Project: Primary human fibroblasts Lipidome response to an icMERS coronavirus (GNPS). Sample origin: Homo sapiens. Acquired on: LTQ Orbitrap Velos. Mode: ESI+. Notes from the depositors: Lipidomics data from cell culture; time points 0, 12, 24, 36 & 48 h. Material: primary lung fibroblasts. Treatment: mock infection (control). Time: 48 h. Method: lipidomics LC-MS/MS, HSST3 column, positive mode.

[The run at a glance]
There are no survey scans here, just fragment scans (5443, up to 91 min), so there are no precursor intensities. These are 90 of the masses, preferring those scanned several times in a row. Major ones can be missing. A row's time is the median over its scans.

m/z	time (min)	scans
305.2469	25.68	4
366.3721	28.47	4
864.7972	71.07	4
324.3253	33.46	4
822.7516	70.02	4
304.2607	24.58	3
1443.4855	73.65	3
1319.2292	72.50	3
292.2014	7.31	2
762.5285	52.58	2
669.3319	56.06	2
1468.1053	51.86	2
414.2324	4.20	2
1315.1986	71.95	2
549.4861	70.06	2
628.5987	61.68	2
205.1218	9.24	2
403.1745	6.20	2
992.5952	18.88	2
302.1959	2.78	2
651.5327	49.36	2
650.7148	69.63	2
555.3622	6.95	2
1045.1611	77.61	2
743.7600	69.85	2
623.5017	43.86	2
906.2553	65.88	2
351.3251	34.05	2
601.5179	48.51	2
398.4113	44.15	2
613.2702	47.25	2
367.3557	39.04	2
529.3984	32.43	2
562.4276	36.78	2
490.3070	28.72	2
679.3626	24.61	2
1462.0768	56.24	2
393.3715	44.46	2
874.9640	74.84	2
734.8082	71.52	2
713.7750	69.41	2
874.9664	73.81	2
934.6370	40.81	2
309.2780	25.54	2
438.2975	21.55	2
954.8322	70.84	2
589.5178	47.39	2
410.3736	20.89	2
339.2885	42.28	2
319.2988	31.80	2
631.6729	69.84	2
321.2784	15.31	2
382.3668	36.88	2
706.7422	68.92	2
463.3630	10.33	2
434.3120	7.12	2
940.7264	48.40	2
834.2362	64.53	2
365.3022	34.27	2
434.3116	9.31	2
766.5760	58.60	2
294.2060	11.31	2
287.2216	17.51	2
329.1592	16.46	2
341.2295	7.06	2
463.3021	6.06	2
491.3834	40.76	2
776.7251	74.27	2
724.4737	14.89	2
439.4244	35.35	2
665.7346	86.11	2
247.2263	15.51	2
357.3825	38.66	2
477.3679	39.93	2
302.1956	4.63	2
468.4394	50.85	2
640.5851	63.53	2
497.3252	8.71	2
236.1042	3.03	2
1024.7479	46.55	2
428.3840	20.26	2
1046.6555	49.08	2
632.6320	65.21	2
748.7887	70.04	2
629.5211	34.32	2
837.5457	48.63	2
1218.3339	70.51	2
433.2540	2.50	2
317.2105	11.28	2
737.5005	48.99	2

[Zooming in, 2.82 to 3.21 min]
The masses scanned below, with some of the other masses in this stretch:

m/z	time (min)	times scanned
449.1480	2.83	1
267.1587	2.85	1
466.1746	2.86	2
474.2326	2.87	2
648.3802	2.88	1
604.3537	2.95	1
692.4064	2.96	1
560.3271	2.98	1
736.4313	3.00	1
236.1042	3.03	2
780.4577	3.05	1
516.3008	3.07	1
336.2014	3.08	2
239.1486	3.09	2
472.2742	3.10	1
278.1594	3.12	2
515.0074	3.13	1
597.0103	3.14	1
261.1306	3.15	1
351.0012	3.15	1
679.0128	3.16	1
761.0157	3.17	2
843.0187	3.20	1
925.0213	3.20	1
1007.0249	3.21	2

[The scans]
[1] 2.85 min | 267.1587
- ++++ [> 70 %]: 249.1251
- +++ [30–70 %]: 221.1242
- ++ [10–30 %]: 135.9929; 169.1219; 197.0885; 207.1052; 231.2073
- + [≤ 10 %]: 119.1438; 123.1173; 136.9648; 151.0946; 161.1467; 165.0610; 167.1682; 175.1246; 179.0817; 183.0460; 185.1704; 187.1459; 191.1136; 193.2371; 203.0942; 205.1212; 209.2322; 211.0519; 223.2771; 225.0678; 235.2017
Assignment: Tentative composition C15H23O4+. This ion alone may not settle the call. Much of the strong signal is not assigned to this ion.

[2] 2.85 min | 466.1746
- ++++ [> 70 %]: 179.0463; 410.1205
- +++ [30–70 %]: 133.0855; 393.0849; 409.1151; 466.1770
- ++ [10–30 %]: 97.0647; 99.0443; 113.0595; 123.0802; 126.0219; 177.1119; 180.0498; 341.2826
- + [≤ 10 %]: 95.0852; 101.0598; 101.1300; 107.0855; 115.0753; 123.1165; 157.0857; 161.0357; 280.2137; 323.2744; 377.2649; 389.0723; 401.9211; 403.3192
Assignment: By mass alone: 123.1165 C9H15+, 107.0855 C8H11+, 99.0443 C5H7O2+, 95.0852 C7H11+.

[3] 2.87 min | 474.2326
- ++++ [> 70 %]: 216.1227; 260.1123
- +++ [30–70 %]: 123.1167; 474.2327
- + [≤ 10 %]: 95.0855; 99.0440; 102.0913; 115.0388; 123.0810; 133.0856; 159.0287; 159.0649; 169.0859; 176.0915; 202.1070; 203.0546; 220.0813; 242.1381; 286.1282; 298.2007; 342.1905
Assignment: Tentative composition C22H36NO10+. Estimated probability 0.50.
Annotated peaks:
- 474.2327 C22H36NO10+ (precursor)
- 260.1123 C11H18NO6+
- 242.1381 C12H20NO4+
- 220.0813 C8H14NO6+
- 216.1227 C10H18NO4+
- 176.0915 C7H14NO4+
- 159.0649 C7H11O4+
- 123.1167 C9H15+

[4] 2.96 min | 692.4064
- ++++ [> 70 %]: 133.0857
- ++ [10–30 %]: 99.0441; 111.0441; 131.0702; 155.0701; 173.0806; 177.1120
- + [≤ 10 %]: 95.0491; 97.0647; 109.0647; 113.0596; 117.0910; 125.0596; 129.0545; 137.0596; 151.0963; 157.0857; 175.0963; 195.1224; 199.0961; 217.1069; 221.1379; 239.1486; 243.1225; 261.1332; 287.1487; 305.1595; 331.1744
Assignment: Tentative composition C30H62NO16+. Estimated probability 0.52.
Annotated peaks:
- 287.1487 C14H23O6+
- 243.1225 C12H19O5+
- 199.0961 C10H15O4+
- 195.1224 C8H19O5+
- 177.1120 C8H17O4+
- 175.0963 C8H15O4+
- 173.0806 C8H13O4+
- 155.0701 C8H11O3+
- 137.0596 C8H9O2+
- 133.0857 C6H13O3+
- 131.0702 C6H11O3+
- 129.0545 C6H9O3+
- 125.0596 C7H9O2+
- 113.0596 C6H9O2+
- 111.0441 C6H7O2+
- 99.0441 C5H7O2+

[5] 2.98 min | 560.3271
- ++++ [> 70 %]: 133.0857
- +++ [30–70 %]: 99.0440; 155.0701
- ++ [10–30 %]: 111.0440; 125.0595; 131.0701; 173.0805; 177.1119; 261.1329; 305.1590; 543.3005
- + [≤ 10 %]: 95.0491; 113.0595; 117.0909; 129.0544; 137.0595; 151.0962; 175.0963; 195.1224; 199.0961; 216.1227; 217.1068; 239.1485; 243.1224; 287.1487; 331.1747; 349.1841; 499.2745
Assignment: Ion C24H50NO13+, likely [M+NH4]+ of C24H46O13; structure open. Estimated probability 0.81.
Annotated peaks:
- 543.3005 C24H47O13+
- 305.1590 C14H25O7+
- 287.1487 C14H23O6+
- 261.1329 C12H21O6+
- 243.1224 C12H19O5+
- 239.1485 C10H23O6+
- 217.1068 C10H17O5+
- 199.0961 C10H15O4+
- 195.1224 C8H19O5+
- 177.1119 C8H17O4+
- 175.0963 C8H15O4+
- 173.0805 C8H13O4+
- 155.0701 C8H11O3+
- 151.0962 C6H15O4+
- 137.0595 C8H9O2+
- 133.0857 C6H13O3+
- 131.0701 C6H11O3+
- 129.0544 C6H9O3+
- 125.0595 C7H9O2+
- 113.0595 C6H9O2+
- 111.0440 C6H7O2+
- 99.0440 C5H7O2+

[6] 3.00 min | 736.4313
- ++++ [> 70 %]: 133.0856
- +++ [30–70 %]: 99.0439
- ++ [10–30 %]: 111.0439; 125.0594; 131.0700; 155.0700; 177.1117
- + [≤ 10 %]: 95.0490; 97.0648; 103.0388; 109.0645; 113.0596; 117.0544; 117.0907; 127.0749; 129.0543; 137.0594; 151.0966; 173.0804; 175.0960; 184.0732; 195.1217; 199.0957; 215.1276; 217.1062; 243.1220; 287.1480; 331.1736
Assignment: Tentative composition C32H66NO17+. Estimated probability 0.57.
Annotated peaks:
- 199.0957 C10H15O4+
- 177.1117 C8H17O4+
- 175.0960 C8H15O4+
- 173.0804 C8H13O4+
- 155.0700 C8H11O3+
- 137.0594 C8H9O2+
- 133.0856 C6H13O3+
- 131.0700 C6H11O3+
- 129.0543 C6H9O3+
- 125.0594 C7H9O2+
- 117.0907 C6H13O2+
- 113.0596 C6H9O2+
- 111.0439 C6H7O2+
- 99.0439 C5H7O2+
- 95.0490 C6H7O+

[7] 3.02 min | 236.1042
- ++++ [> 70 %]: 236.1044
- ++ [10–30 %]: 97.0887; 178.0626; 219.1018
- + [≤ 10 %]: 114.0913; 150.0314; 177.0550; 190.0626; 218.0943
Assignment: Formula candidates: C9H19NO4P+ 0.13; C14H15NNaO+ 0.11.

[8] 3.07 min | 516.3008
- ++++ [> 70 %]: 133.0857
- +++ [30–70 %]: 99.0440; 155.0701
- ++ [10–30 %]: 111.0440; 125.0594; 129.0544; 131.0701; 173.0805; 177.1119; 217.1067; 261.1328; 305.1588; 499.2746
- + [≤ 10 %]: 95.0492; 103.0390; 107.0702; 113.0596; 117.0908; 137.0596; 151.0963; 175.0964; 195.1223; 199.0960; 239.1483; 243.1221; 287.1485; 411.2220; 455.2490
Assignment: Ion C22H46NO12+, likely [M+NH4]+ of C22H42O12; structure open. Estimated probability 0.81.
Annotated peaks:
- 499.2746 C22H43O12+
- 455.2490 C20H39O11+
- 261.1328 C12H21O6+
- 243.1221 C12H19O5+
- 217.1067 C10H17O5+
- 199.0960 C10H15O4+
- 195.1223 C8H19O5+
- 177.1119 C8H17O4+
- 175.0964 C8H15O4+
- 173.0805 C8H13O4+
- 155.0701 C8H11O3+
- 151.0963 C6H15O4+
- 137.0596 C8H9O2+
- 133.0857 C6H13O3+
- 131.0701 C6H11O3+
- 129.0544 C6H9O3+
- 125.0594 C7H9O2+
- 113.0596 C6H9O2+
- 111.0440 C6H7O2+
- 103.0390 C4H7O3+
- 99.0440 C5H7O2+
- 95.0492 C6H7O+
Ranked candidates for C22H42O12 [M+NH4]+:
- OCCOCCOCCOCCOC1COC2C(OCCOCCOCCOCCO)COC12 11%
- O=C(CCCCC(=O)OCCOCCOCCOCCO)OCCOCCOCCOCCO 5%
- something else 84%

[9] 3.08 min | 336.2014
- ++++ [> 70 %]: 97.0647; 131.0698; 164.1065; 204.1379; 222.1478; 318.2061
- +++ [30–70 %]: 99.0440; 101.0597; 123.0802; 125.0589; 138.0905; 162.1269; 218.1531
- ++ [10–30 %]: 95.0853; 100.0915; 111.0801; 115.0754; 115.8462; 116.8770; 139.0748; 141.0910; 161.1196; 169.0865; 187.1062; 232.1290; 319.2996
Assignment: Tentative composition C15H30NO7+. This ion alone may not settle the call. Estimated probability 0.69.
Annotated peaks:
- 222.1478 C13H20NO2+
- 218.1531 C14H20NO+
- 204.1379 C13H18NO+
- 169.0865 C9H13O3+
- 164.1065 C10H14NO+
- 162.1269 C11H16N+
- 161.1196 C11H15N+•
- 141.0910 C8H13O2+
- 139.0748 C8H11O2+
- 138.0905 C8H12NO+
- 131.0698 C6H11O3+
- 125.0589 C7H9O2+
- 123.0802 C8H11O+
- 115.0754 C6H11O2+
- 111.0801 C7H11O+
- 101.0597 C5H9O2+
- 99.0440 C5H7O2+
- 97.0647 C6H9O+
- 95.0853 C7H11+

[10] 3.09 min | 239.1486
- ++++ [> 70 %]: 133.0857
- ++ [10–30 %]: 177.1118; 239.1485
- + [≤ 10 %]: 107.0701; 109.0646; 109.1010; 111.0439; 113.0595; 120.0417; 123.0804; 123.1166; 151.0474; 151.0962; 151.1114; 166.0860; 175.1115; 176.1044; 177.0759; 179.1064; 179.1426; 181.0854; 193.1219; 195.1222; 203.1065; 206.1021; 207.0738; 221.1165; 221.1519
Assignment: Likely pentaethylene glycol, OCCOCCOCCOCCOCCO (C10H22O6, [M+H]+). Estimated probability 0.88. Likely class: Organooxygen compounds.
Annotated peaks:
- 239.1485 C10H23O6+ (precursor)
- 195.1222 C8H19O5+
- 177.1118 C8H17O4+ from *CCOCCOCCOCCO
- 151.0962 C6H15O4+ from *OCCOCCOCCO
- 133.0857 C6H13O3+ from *CCOCCOCCO
Ranked candidates for C10H22O6 [M+H]+:
- pentaethylene glycol, OCCOCCOCCOCCOCCO 88%
- something else 12%

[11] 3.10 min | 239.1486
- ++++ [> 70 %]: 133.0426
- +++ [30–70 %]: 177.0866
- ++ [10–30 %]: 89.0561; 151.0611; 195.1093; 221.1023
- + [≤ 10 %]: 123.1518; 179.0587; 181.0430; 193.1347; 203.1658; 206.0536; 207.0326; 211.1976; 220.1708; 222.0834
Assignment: The ion is C10H23O6+. This scan alone may not settle the call. Much of the strong signal is not assigned to this ion.

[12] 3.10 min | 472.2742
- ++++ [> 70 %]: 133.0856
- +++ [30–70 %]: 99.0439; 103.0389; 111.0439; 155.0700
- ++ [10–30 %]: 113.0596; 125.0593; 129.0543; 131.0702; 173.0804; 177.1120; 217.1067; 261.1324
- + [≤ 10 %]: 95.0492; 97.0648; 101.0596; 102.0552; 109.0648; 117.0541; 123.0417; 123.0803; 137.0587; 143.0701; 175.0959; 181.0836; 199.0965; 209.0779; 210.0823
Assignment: Ion C20H42NO11+, likely [M+NH4]+ of C20H38O11; structure open. Estimated probability 0.78.
Annotated peaks:
- 217.1067 C10H17O5+
- 199.0965 C10H15O4+
- 177.1120 C8H17O4+
- 175.0959 C8H15O4+
- 173.0804 C8H13O4+
- 155.0700 C8H11O3+
- 143.0701 C7H11O3+
- 137.0587 C8H9O2+
- 133.0856 C6H13O3+
- 131.0702 C6H11O3+
- 129.0543 C6H9O3+
- 125.0593 C7H9O2+
- 123.0803 C8H11O+
- 117.0541 C5H9O3+
- 113.0596 C6H9O2+
- 111.0439 C6H7O2+
- 109.0648 C7H9O+
- 103.0389 C4H7O3+
- 101.0596 C5H9O2+
- 99.0439 C5H7O2+
- 97.0648 C6H9O+
- 95.0492 C6H7O+

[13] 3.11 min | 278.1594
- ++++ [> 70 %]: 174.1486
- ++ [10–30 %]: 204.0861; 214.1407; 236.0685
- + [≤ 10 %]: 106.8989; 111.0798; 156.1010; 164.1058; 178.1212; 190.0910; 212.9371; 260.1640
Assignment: Formula candidates: C12H24NO6+ 0.51. Assuming C12H24NO6+: assigned product ions: 204.0861 C8H14NO5+, 178.1212 C11H16NO+, 174.1486 C9H20NO2+, 164.1058 C10H14NO+, 156.1010 C8H14NO2+, 111.0798 C7H11O+.

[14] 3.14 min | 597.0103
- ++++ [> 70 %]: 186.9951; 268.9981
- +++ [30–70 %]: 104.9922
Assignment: Reads as salt cluster ion (C14H21O14Na8+). Estimated probability 0.94.

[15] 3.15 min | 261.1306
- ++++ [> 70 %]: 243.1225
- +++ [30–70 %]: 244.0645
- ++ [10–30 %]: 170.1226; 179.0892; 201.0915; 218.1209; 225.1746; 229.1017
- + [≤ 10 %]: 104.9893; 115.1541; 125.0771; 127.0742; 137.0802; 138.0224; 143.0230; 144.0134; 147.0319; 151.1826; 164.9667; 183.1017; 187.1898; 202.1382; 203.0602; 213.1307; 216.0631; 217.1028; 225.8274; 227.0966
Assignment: Comes out with scan 10, and the two masses fit one molecule, C10H22O6, as [M+H]+ there and [M+Na]+ here. That would make the ion C10H22NaO6+.

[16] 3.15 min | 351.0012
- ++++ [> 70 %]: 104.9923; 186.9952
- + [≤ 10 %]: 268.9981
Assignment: Reads as salt cluster ion (C8H12O8Na5+). Estimated probability 0.97.

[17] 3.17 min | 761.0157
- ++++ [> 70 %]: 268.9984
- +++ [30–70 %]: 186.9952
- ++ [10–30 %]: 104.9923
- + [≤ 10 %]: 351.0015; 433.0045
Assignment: Reads as salt cluster ion (C18H27O18Na10+). Estimated probability 0.85.

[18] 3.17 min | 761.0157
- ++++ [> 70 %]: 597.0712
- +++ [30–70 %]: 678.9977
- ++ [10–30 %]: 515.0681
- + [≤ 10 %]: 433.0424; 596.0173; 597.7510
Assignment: Reads as salt cluster ion (C18H27O18Na10+). This scan alone may not settle the call. Estimated probability 0.84.

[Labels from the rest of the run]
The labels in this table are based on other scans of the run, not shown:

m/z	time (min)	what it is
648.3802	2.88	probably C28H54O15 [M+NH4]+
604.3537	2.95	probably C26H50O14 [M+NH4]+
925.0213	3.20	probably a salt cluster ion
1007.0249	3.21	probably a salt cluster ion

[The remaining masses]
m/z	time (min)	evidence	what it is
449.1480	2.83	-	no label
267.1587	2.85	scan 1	tentatively C15H23O4+ (the spectrum may be mixed)
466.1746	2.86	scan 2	no label
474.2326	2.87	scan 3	tentatively C22H36NO10+
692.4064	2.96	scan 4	tentatively C30H62NO16+
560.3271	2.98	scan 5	probably C24H46O13 [M+NH4]+
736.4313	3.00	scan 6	tentatively C32H66NO17+
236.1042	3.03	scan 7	no label
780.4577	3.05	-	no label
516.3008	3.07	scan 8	probably C22H42O12 [M+NH4]+
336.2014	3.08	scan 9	tentatively C15H30NO7+
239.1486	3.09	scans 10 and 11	likely pentaethylene glycol, C10H22O6 [M+H]+, usually a lab contaminant
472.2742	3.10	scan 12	probably C20H38O11 [M+NH4]+
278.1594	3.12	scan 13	no label
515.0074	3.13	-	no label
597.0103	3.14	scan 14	probably a salt cluster ion
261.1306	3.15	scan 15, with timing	probably [M+Na]+ of the molecule that gives 239.1486 (likely pentaethylene glycol), usually a lab contaminant
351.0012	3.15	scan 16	probably a salt cluster ion
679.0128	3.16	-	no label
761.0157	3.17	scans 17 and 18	probably a salt cluster ion
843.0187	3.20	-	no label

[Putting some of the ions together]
- At 3.09 min, 2 masses probably come from one molecule, likely pentaethylene glycol (C10H22O6), usually a lab contaminant: 239.1486 [M+H]+ and 261.1306 [M+Na]+.